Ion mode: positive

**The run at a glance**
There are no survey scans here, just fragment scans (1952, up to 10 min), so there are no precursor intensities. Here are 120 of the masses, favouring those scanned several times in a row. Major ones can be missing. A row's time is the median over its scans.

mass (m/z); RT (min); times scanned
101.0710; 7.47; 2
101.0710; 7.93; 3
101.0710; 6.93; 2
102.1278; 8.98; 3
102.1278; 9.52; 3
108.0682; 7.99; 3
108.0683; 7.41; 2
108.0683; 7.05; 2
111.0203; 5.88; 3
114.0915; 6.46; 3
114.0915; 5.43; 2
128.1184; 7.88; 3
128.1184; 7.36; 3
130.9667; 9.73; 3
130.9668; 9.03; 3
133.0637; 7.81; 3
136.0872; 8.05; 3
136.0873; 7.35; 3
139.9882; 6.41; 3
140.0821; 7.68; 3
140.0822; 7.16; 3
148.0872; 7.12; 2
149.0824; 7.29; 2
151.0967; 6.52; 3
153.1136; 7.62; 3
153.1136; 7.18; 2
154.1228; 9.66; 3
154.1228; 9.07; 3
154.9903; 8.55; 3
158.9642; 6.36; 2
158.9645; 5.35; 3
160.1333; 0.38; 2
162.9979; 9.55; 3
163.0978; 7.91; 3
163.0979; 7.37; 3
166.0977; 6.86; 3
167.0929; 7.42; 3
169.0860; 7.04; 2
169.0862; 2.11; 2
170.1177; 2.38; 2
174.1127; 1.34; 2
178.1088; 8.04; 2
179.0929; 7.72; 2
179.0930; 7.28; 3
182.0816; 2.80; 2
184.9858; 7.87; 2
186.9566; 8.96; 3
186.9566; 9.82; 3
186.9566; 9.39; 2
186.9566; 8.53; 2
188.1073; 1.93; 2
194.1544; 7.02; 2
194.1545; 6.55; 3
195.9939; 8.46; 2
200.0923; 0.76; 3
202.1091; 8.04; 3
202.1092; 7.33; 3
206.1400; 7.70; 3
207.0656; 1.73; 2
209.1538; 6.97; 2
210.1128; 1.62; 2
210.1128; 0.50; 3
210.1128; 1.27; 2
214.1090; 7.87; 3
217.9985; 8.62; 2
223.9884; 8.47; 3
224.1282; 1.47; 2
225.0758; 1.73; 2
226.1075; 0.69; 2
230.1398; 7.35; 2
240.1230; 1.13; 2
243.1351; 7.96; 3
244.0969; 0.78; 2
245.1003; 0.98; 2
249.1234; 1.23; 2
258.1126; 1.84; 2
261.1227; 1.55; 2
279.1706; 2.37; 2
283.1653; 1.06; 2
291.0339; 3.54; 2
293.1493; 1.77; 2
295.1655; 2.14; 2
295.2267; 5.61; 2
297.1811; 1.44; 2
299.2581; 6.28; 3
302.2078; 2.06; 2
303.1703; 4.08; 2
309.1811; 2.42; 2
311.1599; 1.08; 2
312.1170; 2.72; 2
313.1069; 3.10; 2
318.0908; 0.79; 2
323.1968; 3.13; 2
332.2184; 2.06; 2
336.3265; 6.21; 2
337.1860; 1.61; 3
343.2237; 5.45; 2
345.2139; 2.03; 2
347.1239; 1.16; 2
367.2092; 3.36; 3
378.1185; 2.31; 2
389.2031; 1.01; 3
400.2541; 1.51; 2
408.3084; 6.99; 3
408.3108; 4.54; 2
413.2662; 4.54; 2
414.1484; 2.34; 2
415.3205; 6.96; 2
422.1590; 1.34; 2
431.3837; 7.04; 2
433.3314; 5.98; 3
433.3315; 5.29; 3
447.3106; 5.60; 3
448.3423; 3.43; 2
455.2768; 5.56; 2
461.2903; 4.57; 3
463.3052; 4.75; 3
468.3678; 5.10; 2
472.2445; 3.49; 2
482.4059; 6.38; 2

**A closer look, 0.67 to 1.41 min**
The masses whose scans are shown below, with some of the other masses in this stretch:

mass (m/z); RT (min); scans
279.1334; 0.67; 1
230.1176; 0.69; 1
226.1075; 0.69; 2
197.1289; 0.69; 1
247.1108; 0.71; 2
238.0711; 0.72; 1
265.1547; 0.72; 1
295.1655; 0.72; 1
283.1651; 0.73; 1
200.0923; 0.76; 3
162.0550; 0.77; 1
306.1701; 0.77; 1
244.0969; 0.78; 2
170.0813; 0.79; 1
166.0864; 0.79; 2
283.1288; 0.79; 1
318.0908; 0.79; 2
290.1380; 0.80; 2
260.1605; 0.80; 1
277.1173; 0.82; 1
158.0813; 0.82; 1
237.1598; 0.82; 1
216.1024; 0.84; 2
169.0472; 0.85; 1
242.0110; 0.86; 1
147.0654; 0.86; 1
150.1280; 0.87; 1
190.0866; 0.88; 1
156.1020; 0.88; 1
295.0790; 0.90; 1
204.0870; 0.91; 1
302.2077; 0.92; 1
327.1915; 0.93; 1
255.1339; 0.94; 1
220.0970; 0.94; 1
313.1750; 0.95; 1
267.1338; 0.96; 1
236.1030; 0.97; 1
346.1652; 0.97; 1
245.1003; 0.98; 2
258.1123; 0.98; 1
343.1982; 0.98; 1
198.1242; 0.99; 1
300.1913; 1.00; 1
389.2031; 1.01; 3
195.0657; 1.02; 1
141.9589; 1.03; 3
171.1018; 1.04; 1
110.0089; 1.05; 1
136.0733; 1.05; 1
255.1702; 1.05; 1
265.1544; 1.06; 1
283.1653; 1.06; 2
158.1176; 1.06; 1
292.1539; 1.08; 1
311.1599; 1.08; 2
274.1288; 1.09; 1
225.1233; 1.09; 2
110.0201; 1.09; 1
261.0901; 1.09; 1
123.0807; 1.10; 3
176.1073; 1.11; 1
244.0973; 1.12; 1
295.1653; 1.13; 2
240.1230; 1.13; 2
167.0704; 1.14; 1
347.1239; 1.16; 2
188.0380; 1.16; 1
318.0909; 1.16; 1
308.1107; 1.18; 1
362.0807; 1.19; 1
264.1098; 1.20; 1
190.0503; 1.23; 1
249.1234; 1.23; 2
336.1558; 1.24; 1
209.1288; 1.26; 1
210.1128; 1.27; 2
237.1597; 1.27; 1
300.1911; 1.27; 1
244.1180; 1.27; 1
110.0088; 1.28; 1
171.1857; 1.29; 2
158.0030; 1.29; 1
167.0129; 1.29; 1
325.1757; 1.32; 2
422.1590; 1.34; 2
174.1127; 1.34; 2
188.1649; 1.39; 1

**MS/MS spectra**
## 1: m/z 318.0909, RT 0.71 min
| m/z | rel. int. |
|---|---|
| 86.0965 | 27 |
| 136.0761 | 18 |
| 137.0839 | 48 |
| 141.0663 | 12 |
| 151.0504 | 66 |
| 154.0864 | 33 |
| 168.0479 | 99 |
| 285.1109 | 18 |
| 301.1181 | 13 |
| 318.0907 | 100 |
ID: Likely formula C15H15N3O3S ([M+H]+, ion C15H16N3O3S+). A better scan would help confirm this. (p = 0.76).
Assigned peaks:
  318.0907 = C15H16N3O3S+ (precursor)
  285.1109 = C15H15N3O3+•
  168.0479 = C8H10NOS+
  154.0864 = C8H12NO2+
  151.0504 = C7H7N2O2+
  141.0663 = C6H9N2O2+
  137.0839 = C8H11NO+•
  136.0761 = C8H10NO+

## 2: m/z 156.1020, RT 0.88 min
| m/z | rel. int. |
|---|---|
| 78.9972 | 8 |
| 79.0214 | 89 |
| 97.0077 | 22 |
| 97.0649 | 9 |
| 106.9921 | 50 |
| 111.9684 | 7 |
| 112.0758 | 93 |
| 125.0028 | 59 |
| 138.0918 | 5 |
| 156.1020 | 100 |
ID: Ion formula C8H14NO2+; adduct and structure open. Some main peaks are unassigned, so the spectrum may be mixed.

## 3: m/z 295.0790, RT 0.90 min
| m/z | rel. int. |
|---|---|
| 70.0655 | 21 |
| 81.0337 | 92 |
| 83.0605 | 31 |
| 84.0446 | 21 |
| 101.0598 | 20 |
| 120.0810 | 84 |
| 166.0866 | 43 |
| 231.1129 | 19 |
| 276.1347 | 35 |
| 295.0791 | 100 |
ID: Fragments with one fitting formula: 120.0810 C8H10N+, 101.0598 C5H9O2+, 84.0446 C4H6NO+, 83.0605 C4H7N2+, 81.0337 C5H5O+, 70.0655 C4H8N+. Possible markers: 120.0810 (phenylalanine immonium), 84.0446 (glutamate or glutamine fragment), 70.0655 (proline immonium). Candidate ion formulas, none certain: C10H19N2O4S2+, score 0.30. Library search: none.

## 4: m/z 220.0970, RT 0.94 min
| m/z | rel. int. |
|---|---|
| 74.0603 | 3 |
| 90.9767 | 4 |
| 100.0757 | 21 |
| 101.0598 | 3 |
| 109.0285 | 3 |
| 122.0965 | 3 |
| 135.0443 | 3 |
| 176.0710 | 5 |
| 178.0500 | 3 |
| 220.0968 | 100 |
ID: Ion formula probably C12H14NO3+. (p = 0.86).
Assigned peaks:
  220.0968 = C12H14NO3+ (precursor)
  178.0500 = C9H8NO3+
  176.0710 = C10H10NO2+
  135.0443 = C8H7O2+
  122.0965 = C8H12N+
  109.0285 = C6H5O2+
  101.0598 = C5H9O2+
  100.0757 = C5H10NO+
  74.0603 = C3H8NO+

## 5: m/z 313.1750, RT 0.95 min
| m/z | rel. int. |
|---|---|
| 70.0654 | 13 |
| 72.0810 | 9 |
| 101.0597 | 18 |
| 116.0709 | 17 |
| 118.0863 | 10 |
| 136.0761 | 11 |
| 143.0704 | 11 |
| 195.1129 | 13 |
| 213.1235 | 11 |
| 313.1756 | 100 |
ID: Ion formula probably C15H25N2O5+. (p = 0.64).
Assigned peaks:
  313.1756 = C15H25N2O5+ (precursor)
  213.1235 = C10H17N2O3+
  195.1129 = C10H15N2O2+
  143.0704 = C7H11O3+
  136.0761 = C8H10NO+
  118.0863 = C5H12NO2+
  116.0709 = C5H10NO2+
  101.0597 = C5H9O2+
  72.0810 = C4H10N+
  70.0654 = C4H8N+

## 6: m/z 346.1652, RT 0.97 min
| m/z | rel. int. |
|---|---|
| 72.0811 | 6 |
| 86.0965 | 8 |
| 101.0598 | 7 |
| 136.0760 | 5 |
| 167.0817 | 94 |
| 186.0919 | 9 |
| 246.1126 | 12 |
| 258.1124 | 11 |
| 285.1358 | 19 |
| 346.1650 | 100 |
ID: Ion formula probably C19H24NO5+. A better scan would help confirm this.

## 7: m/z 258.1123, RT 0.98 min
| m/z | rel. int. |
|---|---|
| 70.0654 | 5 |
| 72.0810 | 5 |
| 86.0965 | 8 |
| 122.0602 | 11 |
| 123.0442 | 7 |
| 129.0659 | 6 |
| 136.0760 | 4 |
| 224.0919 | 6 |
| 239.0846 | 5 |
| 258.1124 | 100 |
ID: Ion formula probably C15H16NO3+. (p = 0.86).
Assigned peaks:
  258.1124 = C15H16NO3+ (precursor)
  136.0760 = C8H10NO+
  123.0442 = C7H7O2+
  122.0602 = C7H8NO+
  72.0810 = C4H10N+
  70.0654 = C4H8N+

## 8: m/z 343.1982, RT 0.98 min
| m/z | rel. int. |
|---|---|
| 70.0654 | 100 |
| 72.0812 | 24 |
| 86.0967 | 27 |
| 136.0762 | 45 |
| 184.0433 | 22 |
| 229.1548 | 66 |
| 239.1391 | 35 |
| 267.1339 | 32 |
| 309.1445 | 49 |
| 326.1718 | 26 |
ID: Tentatively Asn-Pro-Ile, CCC(C)C(NC(=O)C1CCCN1C(=O)C(N)CC(N)=O)C(=O)O or a related isomer (C15H26N4O5, [M+H]+). (p = 0.52).
Assigned peaks:
  326.1718 = C15H24N3O5+
  267.1339 = C13H19N2O4+
  239.1391 = C12H19N2O3+
  229.1548 = C11H21N2O3+
  136.0762 = C8H10NO+
  86.0967 = C5H12N+
  72.0812 = C4H10N+
  70.0654 = C4H8N+
Candidates for C15H26N4O5 [M+H]+, with the chance of each:
  Asn-Pro-Ile, CCC(C)C(NC(=O)C1CCCN1C(=O)C(N)CC(N)=O)C(=O)O, p=0.14
  Asn-Pro-Leu, CC(C)CC(NC(=O)C1CCCN1C(=O)C(N)CC(N)=O)C(=O)O, p=0.08
  none of these, p=0.78

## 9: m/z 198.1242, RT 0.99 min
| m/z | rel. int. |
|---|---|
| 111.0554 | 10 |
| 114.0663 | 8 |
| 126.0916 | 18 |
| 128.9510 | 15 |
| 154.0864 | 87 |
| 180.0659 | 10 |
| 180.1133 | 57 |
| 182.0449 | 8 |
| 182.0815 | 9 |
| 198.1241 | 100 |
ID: Ion formula probably C9H16N3O2+. The call may need more than this one scan. (p = 0.65).
Assigned peaks:
  198.1241 = C9H16N3O2+ (precursor)
  180.1133 = C9H14N3O+
  154.0864 = C8H12NO2+
  126.0916 = C7H12NO+
  114.0663 = C4H8N3O+
  111.0554 = C5H7N2O+
Candidates for C9H15N3O2 [M+H]+, with the chance of each:
  O=C(O)CCCNCCc1cnc[nH]1 (in silico), p=0.12
  none of these, p=0.88

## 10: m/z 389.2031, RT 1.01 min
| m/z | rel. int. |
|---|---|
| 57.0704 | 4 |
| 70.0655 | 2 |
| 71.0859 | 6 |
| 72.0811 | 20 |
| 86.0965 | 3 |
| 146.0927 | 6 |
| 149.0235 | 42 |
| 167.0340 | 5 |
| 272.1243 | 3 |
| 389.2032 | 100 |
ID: Likely formula C16H28N4O7 ([M+H]+, ion C16H29N4O7+). A better scan would help confirm this. (p = 0.86).
Assigned peaks:
  389.2032 = C16H29N4O7+ (precursor)
  272.1243 = C11H18N3O5+
  167.0340 = C8H7O4+
  149.0235 = C8H5O3+
  146.0927 = C5H12N3O2+
  86.0965 = C5H12N+
  72.0811 = C4H10N+
  71.0859 = C5H11+
  70.0655 = C4H8N+
  57.0704 = C4H9+

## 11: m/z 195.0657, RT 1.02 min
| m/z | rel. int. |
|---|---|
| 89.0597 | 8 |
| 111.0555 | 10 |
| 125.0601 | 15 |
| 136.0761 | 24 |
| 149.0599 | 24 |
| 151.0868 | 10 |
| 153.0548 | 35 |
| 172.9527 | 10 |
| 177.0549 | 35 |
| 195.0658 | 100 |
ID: Likely formula C10H10O4 ([M+H]+, ion C10H11O4+). (p = 0.81).
Assigned peaks:
  195.0658 = C10H11O4+ (precursor)
  177.0549 = C10H9O3+
  153.0548 = C8H9O3+
  149.0599 = C9H9O2+
  125.0601 = C7H9O2+

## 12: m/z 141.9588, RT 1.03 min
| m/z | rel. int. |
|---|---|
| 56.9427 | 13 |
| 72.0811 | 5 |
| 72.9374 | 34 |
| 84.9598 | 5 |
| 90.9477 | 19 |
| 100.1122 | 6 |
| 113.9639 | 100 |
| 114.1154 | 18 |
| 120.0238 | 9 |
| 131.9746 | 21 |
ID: Likely inorganic or metal-containing ion. (p = 0.80)

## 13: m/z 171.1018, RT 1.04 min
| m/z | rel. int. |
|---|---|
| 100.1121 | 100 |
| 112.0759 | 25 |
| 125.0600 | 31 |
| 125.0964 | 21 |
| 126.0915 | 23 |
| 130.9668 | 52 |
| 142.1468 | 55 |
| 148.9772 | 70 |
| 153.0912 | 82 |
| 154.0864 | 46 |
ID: Neutral losses: H2O to 153.0912, CH2O2 to 125.0964, C2H6O to 125.0600. Fragments with one fitting formula: 153.0912 C9H13O2+, 126.0915 C7H12NO+, 125.0964 C8H13O+, 125.0600 C7H9O2+, 112.0759 C6H10NO+. No formula scored well. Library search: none.

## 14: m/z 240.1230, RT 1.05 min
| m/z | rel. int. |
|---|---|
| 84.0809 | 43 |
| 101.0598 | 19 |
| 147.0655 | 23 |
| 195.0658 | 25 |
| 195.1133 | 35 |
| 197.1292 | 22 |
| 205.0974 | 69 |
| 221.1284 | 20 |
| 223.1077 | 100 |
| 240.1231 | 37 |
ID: Ion formula probably C12H18NO4+. Some main peaks are unassigned, so the spectrum may be mixed.

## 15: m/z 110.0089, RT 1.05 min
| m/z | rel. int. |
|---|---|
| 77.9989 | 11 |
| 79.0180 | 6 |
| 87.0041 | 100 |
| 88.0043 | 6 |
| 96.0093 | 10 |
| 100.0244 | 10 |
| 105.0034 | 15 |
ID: Likely magnesium adduct ion: MgC3H4NO2+. (p = 0.94)

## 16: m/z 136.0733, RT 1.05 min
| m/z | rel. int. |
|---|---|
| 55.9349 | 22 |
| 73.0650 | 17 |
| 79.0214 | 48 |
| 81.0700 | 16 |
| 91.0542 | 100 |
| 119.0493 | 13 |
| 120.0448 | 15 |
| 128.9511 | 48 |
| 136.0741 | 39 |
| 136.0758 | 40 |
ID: Ion formula C8H10NO+; adduct and structure open.

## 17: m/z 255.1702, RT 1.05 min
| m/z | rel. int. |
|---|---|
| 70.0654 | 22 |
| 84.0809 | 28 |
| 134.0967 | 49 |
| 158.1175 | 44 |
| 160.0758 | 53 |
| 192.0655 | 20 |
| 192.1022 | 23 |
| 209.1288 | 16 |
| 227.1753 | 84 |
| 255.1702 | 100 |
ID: Ion formula probably C13H23N2O3+. (p = 0.76).
Assigned peaks:
  255.1702 = C13H23N2O3+ (precursor)
  227.1753 = C12H23N2O2+
  209.1288 = C11H17N2O2+
  192.1022 = C11H14NO2+
  160.0758 = C10H10NO+
  158.1175 = C8H16NO2+
  134.0967 = C9H12N+
  84.0809 = C5H10N+
  70.0654 = C4H8N+

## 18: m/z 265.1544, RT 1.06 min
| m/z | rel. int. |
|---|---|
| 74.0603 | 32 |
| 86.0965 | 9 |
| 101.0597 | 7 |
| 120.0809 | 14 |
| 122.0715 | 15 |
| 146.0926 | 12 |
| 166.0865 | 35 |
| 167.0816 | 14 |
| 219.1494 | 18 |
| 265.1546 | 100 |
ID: Likely formula C14H20N2O3 ([M+H]+, ion C14H21N2O3+). (p = 0.83).
Assigned peaks:
  265.1546 = C14H21N2O3+ (precursor)
  219.1494 = C13H19N2O+
  167.0816 = C8H11N2O2+
  166.0865 = C9H12NO2+
  120.0809 = C8H10N+
  101.0597 = C5H9O2+
  86.0965 = C5H12N+
  74.0603 = C3H8NO+

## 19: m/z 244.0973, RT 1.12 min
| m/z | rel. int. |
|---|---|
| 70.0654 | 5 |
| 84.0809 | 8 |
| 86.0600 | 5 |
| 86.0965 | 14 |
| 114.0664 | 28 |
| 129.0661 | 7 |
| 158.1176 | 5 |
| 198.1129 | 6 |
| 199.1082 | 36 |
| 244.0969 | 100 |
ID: Ion formula probably C14H14NO3+. A better scan would help confirm this.

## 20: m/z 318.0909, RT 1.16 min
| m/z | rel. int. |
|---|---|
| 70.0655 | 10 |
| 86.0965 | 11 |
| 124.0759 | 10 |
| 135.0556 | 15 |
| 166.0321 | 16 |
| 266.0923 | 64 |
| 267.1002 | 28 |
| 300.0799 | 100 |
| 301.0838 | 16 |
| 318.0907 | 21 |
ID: Likely formula C15H15N3O3S ([M+H]+, ion C15H16N3O3S+). A better scan would help confirm this. (p = 0.77).
Assigned peaks:
  318.0907 = C15H16N3O3S+ (precursor)
  300.0799 = C15H14N3O2S+
  267.1002 = C15H13N3O2+•
  266.0923 = C15H12N3O2+
  166.0321 = C8H8NOS+
  135.0556 = C7H7N2O+
  124.0759 = C7H10NO+
  70.0655 = C4H8N+

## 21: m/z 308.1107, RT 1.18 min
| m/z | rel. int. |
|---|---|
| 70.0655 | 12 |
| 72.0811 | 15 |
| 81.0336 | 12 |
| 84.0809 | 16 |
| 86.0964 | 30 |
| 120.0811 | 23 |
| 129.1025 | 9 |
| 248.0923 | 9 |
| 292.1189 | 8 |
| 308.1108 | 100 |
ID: Ion formula C13H19NNaO6+; adduct and structure open. This ion alone may not settle the call. (p = 0.90).
Assigned peaks:
  308.1108 = C13H19NNaO6+ (precursor)
  248.0923 = C13H14NO4+
  120.0811 = C8H10N+
  86.0964 = C5H12N+
  84.0809 = C5H10N+
  81.0336 = C5H5O+
  72.0811 = C4H10N+
  70.0655 = C4H8N+

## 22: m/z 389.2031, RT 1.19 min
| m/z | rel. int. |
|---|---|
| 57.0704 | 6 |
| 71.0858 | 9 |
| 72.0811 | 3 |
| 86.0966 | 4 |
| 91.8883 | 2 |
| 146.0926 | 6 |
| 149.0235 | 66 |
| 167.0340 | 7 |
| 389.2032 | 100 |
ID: Likely formula C16H28N4O7 ([M+H]+, ion C16H29N4O7+). A better scan would help confirm this. (p = 0.88).
Assigned peaks:
  389.2032 = C16H29N4O7+ (precursor)
  167.0340 = C8H7O4+
  149.0235 = C8H5O3+
  146.0926 = C5H12N3O2+
  86.0966 = C5H12N+
  72.0811 = C4H10N+
  71.0858 = C5H11+
  57.0704 = C4H9+

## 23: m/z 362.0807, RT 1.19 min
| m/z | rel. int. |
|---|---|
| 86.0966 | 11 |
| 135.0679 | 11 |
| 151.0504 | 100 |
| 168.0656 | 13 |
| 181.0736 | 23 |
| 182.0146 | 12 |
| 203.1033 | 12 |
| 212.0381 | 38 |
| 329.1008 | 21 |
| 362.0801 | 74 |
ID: Likely formula C16H15N3O5S ([M+H]+, ion C16H16N3O5S+). (p = 0.88).
Assigned peaks:
  362.0801 = C16H16N3O5S+ (precursor)
  329.1008 = C16H15N3O5+•
  212.0381 = C9H10NO3S+
  182.0146 = C7H6N2O2S+•
  181.0736 = C9H11NO3+•
  168.0656 = C8H10NO3+
  151.0504 = C7H7N2O2+
  135.0679 = C8H9NO+•

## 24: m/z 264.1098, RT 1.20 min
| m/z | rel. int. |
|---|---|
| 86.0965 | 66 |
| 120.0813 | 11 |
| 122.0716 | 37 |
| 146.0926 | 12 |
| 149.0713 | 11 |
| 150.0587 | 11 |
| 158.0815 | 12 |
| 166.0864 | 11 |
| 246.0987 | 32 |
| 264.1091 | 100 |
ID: Neutral losses: H2O to 246.0987. Candidate ion formulas, none certain: C11H14N5O3+, score 0.66. Top candidate: [M+H]+ of C11H13N5O3. Under C11H14N5O3+: fragments: 246.0987 C11H12N5O2+, 166.0864 C9H12NO2+, 158.0815 C7H12NO3+, 149.0713 C8H9N2O+, 122.0716 C6H8N3+, 120.0813 C8H10N+. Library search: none.

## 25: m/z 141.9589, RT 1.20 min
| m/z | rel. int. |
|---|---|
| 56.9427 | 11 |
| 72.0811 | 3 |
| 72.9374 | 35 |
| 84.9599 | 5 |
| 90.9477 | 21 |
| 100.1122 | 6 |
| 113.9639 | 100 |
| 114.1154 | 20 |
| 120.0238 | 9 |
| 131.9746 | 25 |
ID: Likely inorganic or metal-containing ion. (p = 0.80)

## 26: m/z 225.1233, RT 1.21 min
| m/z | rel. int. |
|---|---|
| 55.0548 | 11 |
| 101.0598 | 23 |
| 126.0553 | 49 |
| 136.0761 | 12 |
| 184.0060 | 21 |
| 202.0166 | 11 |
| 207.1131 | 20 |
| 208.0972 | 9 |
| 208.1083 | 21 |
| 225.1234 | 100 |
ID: Ion formula probably C11H17N2O3+. A better scan would help confirm this. (p = 0.78).
Assigned peaks:
  225.1234 = C11H17N2O3+ (precursor)
  208.0972 = C11H14NO3+
  207.1131 = C11H15N2O2+
  136.0761 = C8H10NO+
  126.0553 = C6H8NO2+
  101.0598 = C5H9O2+
  55.0548 = C4H7+

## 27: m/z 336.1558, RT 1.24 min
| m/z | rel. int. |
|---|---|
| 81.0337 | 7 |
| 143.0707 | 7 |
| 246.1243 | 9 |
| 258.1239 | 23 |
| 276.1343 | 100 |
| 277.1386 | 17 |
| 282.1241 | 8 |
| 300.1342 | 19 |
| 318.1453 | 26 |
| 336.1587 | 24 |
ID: Likely formula C16H21N3O5 ([M+H]+, ion C16H22N3O5+). (p = 0.91).
Assigned peaks:
  336.1587 = C16H22N3O5+ (precursor)
  318.1453 = C16H20N3O4+
  300.1342 = C16H18N3O3+
  282.1241 = C16H16N3O2+
  276.1343 = C14H18N3O3+
  258.1239 = C14H16N3O2+
  246.1243 = C13H16N3O2+
  143.0707 = C7H11O3+
  81.0337 = C5H5O+

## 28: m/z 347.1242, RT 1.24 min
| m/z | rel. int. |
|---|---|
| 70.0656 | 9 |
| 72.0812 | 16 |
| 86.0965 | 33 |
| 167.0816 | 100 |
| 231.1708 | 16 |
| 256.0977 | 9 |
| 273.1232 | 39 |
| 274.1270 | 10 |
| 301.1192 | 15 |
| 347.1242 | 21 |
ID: Likely formula C17H18N2O6 ([M+H]+, ion C17H19N2O6+). (p = 0.89).
Assigned peaks:
  347.1242 = C17H19N2O6+ (precursor)
  301.1192 = C16H17N2O4+
  273.1232 = C15H17N2O3+
  256.0977 = C15H14NO3+
  167.0816 = C8H11N2O2+
  86.0965 = C5H12N+
  72.0812 = C4H10N+
  70.0656 = C4H8N+

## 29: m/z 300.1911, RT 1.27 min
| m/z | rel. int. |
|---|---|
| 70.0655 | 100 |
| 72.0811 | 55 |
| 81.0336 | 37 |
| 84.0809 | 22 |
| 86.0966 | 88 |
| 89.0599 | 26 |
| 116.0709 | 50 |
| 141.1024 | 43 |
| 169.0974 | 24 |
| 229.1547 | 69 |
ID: Likely formula C14H25N3O4 ([M+H]+, ion C14H26N3O4+). A better scan would help confirm this. (p = 0.71).
Assigned peaks:
  229.1547 = C11H21N2O3+
  169.0974 = C8H13N2O2+
  141.1024 = C7H13N2O+
  116.0709 = C5H10NO2+
  86.0966 = C5H12N+
  84.0809 = C5H10N+
  81.0336 = C5H5O+
  72.0811 = C4H10N+
  70.0655 = C4H8N+
Candidates for C14H25N3O4 [M+H]+, with the chance of each:
  Ala-Pro-Ile, CCC(C)C(NC(=O)C1CCCN1C(=O)C(C)N)C(=O)O, p=0.30
  Ala-Pro-Leu, CC(C)CC(NC(=O)C1CCCN1C(=O)C(C)N)C(=O)O, p=0.07
  none of these, p=0.63

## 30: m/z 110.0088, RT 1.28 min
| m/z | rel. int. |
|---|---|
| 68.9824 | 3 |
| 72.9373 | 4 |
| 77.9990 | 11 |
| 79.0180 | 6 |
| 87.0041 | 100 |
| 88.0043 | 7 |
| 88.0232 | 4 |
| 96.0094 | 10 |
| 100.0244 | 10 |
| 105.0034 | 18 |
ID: Likely magnesium adduct ion: MgC3H4NO2+. (p = 0.94)

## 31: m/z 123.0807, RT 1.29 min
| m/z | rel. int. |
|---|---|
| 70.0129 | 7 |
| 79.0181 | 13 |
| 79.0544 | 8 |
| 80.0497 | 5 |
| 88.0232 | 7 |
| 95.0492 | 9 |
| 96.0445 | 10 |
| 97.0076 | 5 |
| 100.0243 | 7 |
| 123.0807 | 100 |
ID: Likely formula C8H10O ([M+H]+, ion C8H11O+).

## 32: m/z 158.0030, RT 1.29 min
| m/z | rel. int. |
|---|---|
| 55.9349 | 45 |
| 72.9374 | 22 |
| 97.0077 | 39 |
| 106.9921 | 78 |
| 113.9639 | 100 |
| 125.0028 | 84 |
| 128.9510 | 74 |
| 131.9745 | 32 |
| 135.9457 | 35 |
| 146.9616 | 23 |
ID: Likely inorganic or metal-containing ion. (p = 0.80)

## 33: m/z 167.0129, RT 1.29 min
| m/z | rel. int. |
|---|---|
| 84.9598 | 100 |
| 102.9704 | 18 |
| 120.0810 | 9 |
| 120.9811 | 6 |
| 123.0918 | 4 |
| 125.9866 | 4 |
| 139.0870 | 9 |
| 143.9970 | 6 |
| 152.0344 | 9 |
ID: Likely calcium adduct ion: CaC5H7N2O2+. (p = 0.86)

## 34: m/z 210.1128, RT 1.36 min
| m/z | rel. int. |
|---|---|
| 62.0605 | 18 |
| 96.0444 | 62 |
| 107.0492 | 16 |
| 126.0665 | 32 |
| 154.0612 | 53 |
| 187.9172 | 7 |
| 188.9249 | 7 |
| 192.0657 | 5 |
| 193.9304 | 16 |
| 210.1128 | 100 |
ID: Ion formula C11H16NO3+; adduct and structure open. A better scan would help confirm this.

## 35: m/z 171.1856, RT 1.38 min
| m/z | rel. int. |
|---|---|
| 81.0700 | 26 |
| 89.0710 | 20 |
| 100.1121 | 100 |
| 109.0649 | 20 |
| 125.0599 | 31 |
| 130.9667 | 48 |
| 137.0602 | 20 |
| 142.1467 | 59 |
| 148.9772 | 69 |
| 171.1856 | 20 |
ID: Likely formula C10H22N2 ([M+H]+, ion C10H23N2+). Some main peaks are unassigned, so the spectrum may be mixed.

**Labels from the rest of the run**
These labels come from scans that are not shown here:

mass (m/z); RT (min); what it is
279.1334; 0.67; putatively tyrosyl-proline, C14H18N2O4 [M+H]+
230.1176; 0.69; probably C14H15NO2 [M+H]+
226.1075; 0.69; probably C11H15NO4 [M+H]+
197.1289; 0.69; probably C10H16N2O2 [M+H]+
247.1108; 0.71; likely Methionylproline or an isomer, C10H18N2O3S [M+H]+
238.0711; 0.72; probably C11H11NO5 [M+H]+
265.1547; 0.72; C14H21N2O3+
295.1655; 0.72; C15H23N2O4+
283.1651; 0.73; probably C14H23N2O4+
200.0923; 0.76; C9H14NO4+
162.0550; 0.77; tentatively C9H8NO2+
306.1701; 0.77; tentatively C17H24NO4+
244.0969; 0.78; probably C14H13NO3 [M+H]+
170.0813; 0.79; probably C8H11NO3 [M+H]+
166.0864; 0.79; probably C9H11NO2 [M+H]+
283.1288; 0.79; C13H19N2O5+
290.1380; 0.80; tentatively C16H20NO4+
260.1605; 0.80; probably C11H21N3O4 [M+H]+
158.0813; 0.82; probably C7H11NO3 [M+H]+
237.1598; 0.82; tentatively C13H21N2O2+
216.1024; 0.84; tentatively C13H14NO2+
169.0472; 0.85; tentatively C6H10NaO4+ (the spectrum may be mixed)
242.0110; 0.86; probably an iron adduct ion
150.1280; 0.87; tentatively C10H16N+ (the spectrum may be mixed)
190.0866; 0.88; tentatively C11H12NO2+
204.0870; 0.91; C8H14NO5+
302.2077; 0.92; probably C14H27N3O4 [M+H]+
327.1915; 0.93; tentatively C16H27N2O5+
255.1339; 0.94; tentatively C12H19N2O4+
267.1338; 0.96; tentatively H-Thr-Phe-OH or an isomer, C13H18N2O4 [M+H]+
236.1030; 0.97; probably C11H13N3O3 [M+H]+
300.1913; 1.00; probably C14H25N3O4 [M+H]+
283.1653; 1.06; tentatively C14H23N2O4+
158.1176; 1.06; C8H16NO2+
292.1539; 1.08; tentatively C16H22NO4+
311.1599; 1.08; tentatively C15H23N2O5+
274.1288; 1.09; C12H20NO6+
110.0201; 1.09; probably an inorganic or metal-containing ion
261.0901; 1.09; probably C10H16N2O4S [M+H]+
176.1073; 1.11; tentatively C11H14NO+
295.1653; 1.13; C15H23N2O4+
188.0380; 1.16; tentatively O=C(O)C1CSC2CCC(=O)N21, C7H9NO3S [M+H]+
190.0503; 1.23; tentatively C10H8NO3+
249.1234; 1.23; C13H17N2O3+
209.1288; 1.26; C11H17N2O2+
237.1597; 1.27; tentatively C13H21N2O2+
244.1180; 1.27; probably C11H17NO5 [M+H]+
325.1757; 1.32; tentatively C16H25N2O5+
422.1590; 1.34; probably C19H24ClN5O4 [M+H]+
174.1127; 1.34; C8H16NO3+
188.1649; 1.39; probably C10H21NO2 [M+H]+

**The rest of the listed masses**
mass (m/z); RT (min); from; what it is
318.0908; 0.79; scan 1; probably C15H15N3O3S [M+H]+
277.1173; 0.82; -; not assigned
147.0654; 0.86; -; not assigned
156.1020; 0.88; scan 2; probably C8H14NO2+ (the spectrum may be mixed)
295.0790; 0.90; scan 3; not assigned
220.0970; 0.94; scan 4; tentatively C12H14NO3+
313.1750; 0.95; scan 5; tentatively C15H25N2O5+
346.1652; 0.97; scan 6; tentatively C19H24NO5+
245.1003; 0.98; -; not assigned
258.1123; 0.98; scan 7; tentatively C15H16NO3+
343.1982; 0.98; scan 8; tentatively Asn-Pro-Ile or an isomer, C15H26N4O5 [M+H]+
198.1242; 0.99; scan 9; tentatively C9H16N3O2+
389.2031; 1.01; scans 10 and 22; probably C16H28N4O7 [M+H]+
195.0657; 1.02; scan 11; probably C10H10O4 [M+H]+
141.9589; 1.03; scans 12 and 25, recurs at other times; probably an inorganic or metal-containing ion (perhaps background, or a peak's tail)
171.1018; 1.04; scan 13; not assigned
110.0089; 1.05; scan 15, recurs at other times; probably a magnesium adduct ion (perhaps background, or a peak's tail)
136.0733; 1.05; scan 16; probably C8H10NO+
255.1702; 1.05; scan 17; tentatively C13H23N2O3+
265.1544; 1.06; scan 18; probably C14H20N2O3 [M+H]+
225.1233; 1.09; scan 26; tentatively C11H17N2O3+
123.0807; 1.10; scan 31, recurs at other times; probably C8H10O [M+H]+ (perhaps background, or a peak's tail)
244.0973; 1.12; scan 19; tentatively C14H14NO3+
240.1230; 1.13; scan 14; tentatively C12H18NO4+ (the spectrum may be mixed)
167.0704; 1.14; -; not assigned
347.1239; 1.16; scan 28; probably C17H18N2O6 [M+H]+
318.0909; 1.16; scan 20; probably C15H15N3O3S [M+H]+
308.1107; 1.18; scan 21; probably C13H19NNaO6+
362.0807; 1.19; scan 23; probably C16H15N3O5S [M+H]+
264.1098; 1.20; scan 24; not assigned
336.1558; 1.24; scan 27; probably C16H21N3O5 [M+H]+
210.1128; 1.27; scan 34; probably C11H16NO3+
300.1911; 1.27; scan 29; probably C14H25N3O4 [M+H]+
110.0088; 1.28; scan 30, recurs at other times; probably a magnesium adduct ion (perhaps background, or a peak's tail)
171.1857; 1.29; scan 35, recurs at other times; probably C10H22N2 [M+H]+ (the spectrum may be mixed) (perhaps background, or a peak's tail)
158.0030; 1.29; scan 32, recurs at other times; probably an inorganic or metal-containing ion (perhaps background, or a peak's tail)
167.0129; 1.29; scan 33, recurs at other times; probably a calcium adduct ion (perhaps background, or a peak's tail)